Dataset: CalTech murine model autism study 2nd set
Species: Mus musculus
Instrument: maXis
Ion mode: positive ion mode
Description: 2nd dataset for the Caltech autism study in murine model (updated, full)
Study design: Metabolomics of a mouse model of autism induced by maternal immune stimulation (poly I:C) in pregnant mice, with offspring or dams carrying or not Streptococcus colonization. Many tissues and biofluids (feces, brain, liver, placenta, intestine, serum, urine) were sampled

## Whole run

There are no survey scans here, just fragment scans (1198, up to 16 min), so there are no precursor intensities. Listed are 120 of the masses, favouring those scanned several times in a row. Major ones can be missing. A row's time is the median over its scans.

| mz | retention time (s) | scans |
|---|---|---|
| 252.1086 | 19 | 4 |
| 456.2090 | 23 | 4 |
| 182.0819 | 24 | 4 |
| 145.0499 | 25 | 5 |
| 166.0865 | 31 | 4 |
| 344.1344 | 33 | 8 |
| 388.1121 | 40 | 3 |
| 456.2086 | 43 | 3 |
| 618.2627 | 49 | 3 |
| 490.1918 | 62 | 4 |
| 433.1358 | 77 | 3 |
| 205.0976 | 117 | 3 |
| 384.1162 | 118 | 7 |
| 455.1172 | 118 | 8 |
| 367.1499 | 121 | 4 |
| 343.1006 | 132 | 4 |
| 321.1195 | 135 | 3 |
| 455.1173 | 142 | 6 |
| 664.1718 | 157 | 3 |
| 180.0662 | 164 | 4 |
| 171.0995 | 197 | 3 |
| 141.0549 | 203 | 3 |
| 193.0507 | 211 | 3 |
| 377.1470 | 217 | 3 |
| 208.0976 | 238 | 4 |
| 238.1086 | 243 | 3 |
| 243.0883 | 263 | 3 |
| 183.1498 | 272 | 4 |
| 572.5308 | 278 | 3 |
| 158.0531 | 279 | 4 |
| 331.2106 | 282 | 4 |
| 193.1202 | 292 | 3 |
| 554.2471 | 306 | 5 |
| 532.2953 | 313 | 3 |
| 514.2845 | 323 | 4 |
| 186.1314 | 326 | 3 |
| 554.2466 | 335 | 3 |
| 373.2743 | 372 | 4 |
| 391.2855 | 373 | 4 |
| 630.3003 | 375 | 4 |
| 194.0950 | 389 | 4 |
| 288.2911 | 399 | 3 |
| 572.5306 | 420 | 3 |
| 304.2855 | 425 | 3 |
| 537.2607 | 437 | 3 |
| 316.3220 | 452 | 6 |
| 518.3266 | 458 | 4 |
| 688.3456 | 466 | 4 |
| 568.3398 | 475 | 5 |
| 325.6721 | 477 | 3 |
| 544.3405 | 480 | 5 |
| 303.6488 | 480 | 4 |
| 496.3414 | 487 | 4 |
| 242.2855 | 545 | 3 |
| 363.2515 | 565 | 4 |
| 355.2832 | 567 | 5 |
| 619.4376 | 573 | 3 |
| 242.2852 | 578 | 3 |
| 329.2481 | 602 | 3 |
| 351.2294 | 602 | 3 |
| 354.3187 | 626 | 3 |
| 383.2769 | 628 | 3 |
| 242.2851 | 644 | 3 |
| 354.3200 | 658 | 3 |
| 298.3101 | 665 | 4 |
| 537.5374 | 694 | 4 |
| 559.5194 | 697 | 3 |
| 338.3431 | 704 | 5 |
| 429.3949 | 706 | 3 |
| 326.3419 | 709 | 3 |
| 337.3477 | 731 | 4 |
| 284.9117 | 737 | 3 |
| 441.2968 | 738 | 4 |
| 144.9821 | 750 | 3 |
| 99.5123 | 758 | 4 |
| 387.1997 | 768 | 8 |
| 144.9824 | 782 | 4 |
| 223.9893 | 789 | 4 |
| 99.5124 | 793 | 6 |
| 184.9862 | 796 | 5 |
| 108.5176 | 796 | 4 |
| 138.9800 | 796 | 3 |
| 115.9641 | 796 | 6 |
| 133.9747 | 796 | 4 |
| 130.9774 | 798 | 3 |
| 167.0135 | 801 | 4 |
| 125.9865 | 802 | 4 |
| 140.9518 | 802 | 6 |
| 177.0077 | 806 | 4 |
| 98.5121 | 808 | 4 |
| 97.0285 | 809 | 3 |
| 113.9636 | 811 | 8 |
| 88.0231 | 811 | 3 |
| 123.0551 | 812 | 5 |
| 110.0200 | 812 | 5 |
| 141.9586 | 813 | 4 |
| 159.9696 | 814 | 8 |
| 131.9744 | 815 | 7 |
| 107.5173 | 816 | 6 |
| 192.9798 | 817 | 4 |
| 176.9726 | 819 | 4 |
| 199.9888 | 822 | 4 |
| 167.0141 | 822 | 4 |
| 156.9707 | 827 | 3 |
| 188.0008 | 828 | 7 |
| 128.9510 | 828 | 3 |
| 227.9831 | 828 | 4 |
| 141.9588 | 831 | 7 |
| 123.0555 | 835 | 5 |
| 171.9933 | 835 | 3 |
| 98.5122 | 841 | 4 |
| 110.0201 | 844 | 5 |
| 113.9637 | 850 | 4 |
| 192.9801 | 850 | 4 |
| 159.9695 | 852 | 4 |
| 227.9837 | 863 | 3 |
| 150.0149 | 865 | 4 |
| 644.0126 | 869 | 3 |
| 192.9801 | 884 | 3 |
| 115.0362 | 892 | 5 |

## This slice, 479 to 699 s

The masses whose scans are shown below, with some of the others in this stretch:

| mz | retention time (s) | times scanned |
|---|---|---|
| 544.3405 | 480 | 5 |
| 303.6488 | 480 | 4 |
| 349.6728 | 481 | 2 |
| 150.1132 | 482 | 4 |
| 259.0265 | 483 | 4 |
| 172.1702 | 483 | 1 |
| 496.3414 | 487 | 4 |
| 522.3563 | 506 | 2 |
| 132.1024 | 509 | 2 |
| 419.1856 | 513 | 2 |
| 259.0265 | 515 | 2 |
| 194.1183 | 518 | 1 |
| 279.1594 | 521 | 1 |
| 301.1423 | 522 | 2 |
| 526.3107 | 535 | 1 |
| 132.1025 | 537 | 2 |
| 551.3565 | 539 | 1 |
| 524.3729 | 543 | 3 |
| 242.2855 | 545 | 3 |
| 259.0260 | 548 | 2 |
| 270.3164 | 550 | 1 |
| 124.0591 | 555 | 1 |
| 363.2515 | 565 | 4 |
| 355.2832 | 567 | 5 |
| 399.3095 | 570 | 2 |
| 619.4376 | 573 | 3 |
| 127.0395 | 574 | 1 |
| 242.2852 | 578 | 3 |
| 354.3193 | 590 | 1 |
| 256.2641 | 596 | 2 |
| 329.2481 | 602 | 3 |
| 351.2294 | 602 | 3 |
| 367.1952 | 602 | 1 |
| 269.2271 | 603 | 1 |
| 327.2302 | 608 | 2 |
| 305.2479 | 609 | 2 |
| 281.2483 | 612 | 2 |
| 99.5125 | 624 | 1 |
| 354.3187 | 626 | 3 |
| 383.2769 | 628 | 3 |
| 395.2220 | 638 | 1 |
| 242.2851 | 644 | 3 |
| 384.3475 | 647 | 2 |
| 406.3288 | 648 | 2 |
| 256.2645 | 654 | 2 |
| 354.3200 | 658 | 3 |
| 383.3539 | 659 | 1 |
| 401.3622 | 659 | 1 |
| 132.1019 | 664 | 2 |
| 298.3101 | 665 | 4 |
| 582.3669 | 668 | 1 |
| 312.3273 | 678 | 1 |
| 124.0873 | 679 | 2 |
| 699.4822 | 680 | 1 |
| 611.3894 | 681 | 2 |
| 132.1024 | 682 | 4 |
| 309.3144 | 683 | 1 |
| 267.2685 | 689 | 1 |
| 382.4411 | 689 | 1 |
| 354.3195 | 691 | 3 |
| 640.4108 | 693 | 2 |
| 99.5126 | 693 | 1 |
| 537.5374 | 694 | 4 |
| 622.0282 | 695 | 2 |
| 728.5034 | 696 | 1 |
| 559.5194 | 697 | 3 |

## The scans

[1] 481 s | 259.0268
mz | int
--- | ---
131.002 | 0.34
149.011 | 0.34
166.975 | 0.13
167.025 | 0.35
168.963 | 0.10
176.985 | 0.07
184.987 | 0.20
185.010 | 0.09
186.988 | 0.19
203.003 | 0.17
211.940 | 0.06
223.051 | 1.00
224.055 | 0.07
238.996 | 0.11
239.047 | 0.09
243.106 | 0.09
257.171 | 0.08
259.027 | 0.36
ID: Likely metal adduct ion. (p = 0.63)

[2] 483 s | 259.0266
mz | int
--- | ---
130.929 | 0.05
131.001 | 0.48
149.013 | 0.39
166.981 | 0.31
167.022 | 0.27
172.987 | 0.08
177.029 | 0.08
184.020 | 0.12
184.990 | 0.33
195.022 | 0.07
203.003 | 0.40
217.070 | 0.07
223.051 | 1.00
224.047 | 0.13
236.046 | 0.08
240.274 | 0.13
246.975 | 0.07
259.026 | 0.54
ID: Likely metal adduct ion. (p = 0.63)

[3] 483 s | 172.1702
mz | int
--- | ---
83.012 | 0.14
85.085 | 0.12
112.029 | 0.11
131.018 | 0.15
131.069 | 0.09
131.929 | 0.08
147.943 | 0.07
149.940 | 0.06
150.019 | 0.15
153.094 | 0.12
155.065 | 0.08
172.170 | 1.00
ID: Ion formula probably C10H22NO+.

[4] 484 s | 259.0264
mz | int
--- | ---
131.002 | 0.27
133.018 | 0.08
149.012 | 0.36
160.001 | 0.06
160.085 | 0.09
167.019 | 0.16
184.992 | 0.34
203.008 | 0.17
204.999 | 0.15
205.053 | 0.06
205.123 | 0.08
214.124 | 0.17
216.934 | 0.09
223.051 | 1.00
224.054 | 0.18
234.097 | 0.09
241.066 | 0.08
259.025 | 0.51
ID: Probably not a sample metabolite as such: iron adduct ion, FeC9H15O5+. This scan alone may not settle the call. (p = 0.78)

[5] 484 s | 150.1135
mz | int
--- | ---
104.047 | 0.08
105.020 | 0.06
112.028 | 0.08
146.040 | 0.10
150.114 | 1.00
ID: Ion formula probably C6H16NO3+.

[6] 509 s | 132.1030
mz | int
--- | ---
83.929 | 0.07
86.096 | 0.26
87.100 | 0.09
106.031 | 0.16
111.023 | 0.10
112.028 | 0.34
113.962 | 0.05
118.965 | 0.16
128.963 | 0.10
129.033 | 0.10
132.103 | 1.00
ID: The ion is C6H14NO2+. This scan alone may not settle the call.

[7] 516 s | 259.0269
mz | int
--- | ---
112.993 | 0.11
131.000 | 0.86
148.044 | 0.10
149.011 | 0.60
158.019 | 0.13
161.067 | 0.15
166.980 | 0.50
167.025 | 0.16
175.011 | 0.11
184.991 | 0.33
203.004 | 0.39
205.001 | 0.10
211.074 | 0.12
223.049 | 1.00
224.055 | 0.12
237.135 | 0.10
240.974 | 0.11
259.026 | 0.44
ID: Likely metal adduct ion. (p = 0.63)

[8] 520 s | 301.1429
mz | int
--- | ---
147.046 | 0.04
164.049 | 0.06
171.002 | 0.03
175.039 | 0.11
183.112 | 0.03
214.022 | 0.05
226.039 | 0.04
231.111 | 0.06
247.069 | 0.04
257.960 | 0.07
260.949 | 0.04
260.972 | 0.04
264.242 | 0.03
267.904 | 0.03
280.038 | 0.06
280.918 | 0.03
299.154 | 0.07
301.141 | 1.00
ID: Ion formula probably C16H22NaO4+. This scan alone may not settle the call.

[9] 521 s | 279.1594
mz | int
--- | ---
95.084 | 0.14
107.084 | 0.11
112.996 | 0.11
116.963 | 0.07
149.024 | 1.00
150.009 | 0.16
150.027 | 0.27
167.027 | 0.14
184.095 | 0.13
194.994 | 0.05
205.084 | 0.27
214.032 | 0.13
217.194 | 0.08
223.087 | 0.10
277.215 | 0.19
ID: [M+H]+ of C16H22O4; a weak lead is Dibutyl phthalate, CCCCOC(=O)c1ccccc1C(=O)OCCCC or something close to it.

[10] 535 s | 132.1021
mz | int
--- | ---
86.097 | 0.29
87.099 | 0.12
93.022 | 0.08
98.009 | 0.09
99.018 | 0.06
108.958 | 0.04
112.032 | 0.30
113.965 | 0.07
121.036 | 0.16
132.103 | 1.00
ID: Likely formula C6H13NO2 ([M+H]+, ion C6H14NO2+).

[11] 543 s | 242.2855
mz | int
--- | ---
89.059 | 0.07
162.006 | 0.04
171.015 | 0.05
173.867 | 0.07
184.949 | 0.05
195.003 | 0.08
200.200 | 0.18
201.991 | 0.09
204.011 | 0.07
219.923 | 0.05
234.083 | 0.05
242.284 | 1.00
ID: Ion formula probably C16H36N+.

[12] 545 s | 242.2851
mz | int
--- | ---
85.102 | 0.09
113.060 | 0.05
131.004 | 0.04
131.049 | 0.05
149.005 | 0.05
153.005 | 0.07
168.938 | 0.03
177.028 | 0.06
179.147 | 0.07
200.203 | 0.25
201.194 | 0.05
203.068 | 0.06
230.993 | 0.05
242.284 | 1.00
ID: Ion formula probably C16H36N+.

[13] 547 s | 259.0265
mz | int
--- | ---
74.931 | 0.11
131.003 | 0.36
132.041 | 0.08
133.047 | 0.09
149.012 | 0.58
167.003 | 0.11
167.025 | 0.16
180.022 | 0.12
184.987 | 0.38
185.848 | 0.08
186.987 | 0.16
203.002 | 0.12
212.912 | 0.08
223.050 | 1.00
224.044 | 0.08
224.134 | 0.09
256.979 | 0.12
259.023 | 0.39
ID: Likely metal adduct ion. (p = 0.63)

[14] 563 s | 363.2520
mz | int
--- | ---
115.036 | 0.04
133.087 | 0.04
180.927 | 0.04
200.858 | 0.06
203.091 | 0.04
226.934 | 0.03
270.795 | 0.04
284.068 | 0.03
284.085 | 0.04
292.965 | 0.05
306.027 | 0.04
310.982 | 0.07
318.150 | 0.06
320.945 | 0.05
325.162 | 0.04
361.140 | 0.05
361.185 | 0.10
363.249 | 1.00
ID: Ion formula probably C20H36NaO4+. Another ion of the same compound would help confirm this.

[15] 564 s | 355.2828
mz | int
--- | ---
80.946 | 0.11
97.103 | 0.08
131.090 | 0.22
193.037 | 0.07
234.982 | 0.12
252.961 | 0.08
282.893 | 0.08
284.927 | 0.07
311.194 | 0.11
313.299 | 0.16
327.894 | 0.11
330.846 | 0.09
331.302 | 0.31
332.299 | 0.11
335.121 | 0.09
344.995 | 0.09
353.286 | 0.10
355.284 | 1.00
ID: Ion formula probably C21H39O4+. This scan alone may not settle the call. Some main peaks are unassigned, so the spectrum may be mixed.

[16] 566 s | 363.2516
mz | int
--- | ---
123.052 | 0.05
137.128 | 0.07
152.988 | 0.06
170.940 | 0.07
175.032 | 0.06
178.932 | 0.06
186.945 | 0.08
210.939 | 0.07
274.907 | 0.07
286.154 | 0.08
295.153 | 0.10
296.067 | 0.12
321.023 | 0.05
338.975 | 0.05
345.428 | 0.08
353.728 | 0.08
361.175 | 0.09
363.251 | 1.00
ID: Ion formula probably C20H36NaO4+. Another ion of the same compound would help confirm this.

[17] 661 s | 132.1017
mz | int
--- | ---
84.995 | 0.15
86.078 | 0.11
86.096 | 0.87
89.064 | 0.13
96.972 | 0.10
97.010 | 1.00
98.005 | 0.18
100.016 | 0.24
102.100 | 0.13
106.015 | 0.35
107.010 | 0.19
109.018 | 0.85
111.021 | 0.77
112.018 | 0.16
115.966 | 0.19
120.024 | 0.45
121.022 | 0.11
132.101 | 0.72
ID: The ion is C6H14NO2+. Some main peaks are unassigned, so the spectrum may be mixed.

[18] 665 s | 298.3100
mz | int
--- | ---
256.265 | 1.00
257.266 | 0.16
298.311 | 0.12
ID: Likely formula C19H39NO ([M+H]+, ion C19H40NO+). (p = 0.88).
Annotated peaks:
256.265: C16H34NO+
298.311: C19H40NO+ (precursor)

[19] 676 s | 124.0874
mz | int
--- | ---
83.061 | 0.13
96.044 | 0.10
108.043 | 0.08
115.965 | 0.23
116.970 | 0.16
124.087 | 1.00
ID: The ion is C6H10N3+. This scan alone may not settle the call.

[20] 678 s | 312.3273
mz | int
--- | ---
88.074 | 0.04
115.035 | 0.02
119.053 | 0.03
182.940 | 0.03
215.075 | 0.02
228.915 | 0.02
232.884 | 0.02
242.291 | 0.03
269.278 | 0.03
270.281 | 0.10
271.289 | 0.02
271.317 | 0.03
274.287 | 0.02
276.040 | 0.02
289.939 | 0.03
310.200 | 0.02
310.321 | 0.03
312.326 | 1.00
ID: Ion formula probably C20H42NO+.

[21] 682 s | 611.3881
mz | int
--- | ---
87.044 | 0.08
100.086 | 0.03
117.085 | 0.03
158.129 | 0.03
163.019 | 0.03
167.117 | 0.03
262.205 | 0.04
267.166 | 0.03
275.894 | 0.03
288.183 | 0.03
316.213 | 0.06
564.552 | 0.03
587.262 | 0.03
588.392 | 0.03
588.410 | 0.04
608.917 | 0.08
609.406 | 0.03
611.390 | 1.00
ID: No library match. No formula scored well. By mass alone: 100.086 C4H10N3+, 87.044 C4H7O2+.

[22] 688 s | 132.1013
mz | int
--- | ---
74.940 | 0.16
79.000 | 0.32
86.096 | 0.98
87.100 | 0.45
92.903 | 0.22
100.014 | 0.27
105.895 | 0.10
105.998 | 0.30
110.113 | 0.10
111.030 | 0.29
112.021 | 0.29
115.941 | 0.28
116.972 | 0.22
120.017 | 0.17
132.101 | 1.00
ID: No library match. No formula scored well. Losses from the precursor: CH2O2 to 86.096. By mass alone: 86.096 C5H12N+. Often a marker: 86.096 (leucine or isoleucine immonium); isomers are possible.

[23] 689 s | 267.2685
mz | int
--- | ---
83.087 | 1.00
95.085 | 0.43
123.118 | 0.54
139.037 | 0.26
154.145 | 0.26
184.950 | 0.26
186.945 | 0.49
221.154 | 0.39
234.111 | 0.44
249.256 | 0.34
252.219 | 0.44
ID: The ion is C18H35O+. Some main peaks are unassigned, so the spectrum may be mixed.

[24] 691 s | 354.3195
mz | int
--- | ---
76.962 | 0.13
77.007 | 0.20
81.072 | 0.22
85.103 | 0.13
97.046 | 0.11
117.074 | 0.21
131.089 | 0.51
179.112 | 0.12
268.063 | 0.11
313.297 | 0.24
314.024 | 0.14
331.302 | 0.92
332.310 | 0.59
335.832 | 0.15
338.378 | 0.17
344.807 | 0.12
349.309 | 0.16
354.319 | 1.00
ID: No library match. No formula scored well.

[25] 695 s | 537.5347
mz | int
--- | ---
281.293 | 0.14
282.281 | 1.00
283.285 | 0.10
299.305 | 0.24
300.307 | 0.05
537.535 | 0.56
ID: [M+H]+ of C34H68N2O2; a weak lead is N-[2-(hexadecanoylamino)ethyl]hexadecanamide, CCCCCCCCCCCCCCCC(=O)NCCNC(=O)CCCCCCCCCCCCCCC or something close to it. (p = 0.65). Class: Fatty Acyls. This scan alone may not settle the call.
Annotated peaks:
281.293: C18H37N2+
282.281: C18H36NO+
299.305: C18H39N2O+
537.535: C34H69N2O2+ (precursor)

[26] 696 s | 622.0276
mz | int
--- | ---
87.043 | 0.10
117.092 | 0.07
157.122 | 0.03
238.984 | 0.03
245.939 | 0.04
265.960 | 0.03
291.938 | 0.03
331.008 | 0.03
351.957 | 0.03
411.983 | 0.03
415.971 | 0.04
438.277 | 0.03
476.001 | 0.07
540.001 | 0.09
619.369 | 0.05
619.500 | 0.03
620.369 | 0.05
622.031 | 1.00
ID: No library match. No formula scored well. By mass alone: 117.092 C6H13O2+, 87.043 C4H7O2+.

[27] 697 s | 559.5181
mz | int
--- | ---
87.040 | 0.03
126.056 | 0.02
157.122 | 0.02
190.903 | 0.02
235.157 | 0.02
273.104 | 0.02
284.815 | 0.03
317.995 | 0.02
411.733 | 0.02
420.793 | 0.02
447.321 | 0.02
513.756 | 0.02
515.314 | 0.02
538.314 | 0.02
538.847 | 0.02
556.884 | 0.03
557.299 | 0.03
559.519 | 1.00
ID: Appears at about the same time as scan 25, and together they fit one molecule, C34H68N2O2, as [M+H]+ there and [M+Na]+ here. So this ion is probably C34H68N2NaO2+.

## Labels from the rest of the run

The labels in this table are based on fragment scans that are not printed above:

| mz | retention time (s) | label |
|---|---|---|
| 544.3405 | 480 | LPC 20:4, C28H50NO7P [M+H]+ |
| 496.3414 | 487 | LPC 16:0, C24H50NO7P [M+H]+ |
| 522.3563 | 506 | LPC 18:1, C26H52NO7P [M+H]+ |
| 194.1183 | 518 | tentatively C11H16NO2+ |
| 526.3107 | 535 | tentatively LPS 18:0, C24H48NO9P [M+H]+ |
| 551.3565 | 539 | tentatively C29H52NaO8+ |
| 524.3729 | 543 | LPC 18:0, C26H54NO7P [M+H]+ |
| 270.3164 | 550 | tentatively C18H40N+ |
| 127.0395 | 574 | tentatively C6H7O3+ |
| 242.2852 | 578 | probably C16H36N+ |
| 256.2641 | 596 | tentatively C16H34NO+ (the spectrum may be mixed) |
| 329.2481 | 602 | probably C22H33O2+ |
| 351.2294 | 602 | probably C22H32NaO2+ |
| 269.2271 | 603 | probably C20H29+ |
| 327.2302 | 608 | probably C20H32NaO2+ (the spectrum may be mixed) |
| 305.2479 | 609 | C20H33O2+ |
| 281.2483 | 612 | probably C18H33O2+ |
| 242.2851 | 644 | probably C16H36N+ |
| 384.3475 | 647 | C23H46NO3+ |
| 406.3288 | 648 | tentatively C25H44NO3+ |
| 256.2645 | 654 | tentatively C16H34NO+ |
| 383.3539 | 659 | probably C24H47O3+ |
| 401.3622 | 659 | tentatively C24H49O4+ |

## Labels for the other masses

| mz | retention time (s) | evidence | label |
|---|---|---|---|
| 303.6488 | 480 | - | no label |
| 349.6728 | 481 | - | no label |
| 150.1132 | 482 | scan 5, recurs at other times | tentatively C6H16NO3+ (perhaps background, or a peak's tail) |
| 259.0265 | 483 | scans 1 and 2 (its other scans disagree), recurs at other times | probably a metal adduct ion (perhaps background, or a peak's tail) |
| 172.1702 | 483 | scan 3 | tentatively C10H22NO+ |
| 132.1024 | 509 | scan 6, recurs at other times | probably C6H14NO2+ (perhaps background, or a peak's tail) |
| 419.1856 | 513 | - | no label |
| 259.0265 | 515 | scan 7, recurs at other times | probably a metal adduct ion (perhaps background, or a peak's tail) |
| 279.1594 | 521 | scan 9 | tentatively Dibutyl phthalate or an isomer, C16H22O4 [M+H]+, usually a lab contaminant |
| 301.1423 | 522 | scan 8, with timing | probably [M+Na]+ of the molecule that gives 279.1594 (tentatively Dibutyl phthalate or an isomer), usually a lab contaminant |
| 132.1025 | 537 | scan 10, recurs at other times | probably C6H13NO2 [M+H]+ (perhaps background, or a peak's tail) |
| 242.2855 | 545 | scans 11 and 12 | tentatively C16H36N+ |
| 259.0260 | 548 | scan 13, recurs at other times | probably a metal adduct ion (perhaps background, or a peak's tail) |
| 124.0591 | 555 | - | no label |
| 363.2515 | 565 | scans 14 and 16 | tentatively C20H36NaO4+ |
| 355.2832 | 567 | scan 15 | tentatively C21H39O4+ (the spectrum may be mixed) |
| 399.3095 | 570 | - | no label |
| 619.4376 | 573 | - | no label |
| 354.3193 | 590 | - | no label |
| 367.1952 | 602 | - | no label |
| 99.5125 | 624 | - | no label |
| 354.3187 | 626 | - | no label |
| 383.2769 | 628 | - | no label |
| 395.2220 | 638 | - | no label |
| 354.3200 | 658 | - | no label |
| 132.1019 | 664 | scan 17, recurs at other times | probably C6H14NO2+ (the spectrum may be mixed) (perhaps background, or a peak's tail) |
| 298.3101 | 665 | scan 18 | probably C19H39NO [M+H]+ |
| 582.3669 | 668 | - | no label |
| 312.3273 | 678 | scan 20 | tentatively C20H42NO+ |
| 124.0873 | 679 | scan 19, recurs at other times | probably C6H10N3+ (perhaps background, or a peak's tail) |
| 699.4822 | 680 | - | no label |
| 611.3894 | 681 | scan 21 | no label |
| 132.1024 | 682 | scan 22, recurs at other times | no label (perhaps background, or a peak's tail) |
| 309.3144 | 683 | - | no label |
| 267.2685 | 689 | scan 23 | probably C18H35O+ (the spectrum may be mixed) |
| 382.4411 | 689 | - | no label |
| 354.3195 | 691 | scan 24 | no label |
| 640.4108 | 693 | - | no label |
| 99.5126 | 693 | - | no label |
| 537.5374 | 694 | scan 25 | tentatively N-[2-(hexadecanoylamino)ethyl]hexadecanamide or an isomer, C34H68N2O2 [M+H]+, usually a lab contaminant |
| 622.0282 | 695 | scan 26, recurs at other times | no label (perhaps background, or a peak's tail) |
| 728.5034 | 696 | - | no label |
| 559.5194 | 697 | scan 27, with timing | probably [M+Na]+ of the molecule that gives 537.5374 (tentatively N-[2-(hexadecanoylamino)ethyl]hexadecanamide or an isomer), usually a lab contaminant |

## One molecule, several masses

- At 521 s, 2 masses probably come from one molecule, tentatively Dibutyl phthalate or an isomer (C16H22O4), usually a lab contaminant: 279.1594 [M+H]+ and 301.1423 [M+Na]+.
- At 694 s, 2 masses probably come from one molecule, tentatively N-[2-(hexadecanoylamino)ethyl]hexadecanamide or an isomer (C34H68N2O2), usually a lab contaminant: 537.5374 [M+H]+ and 559.5194 [M+Na]+.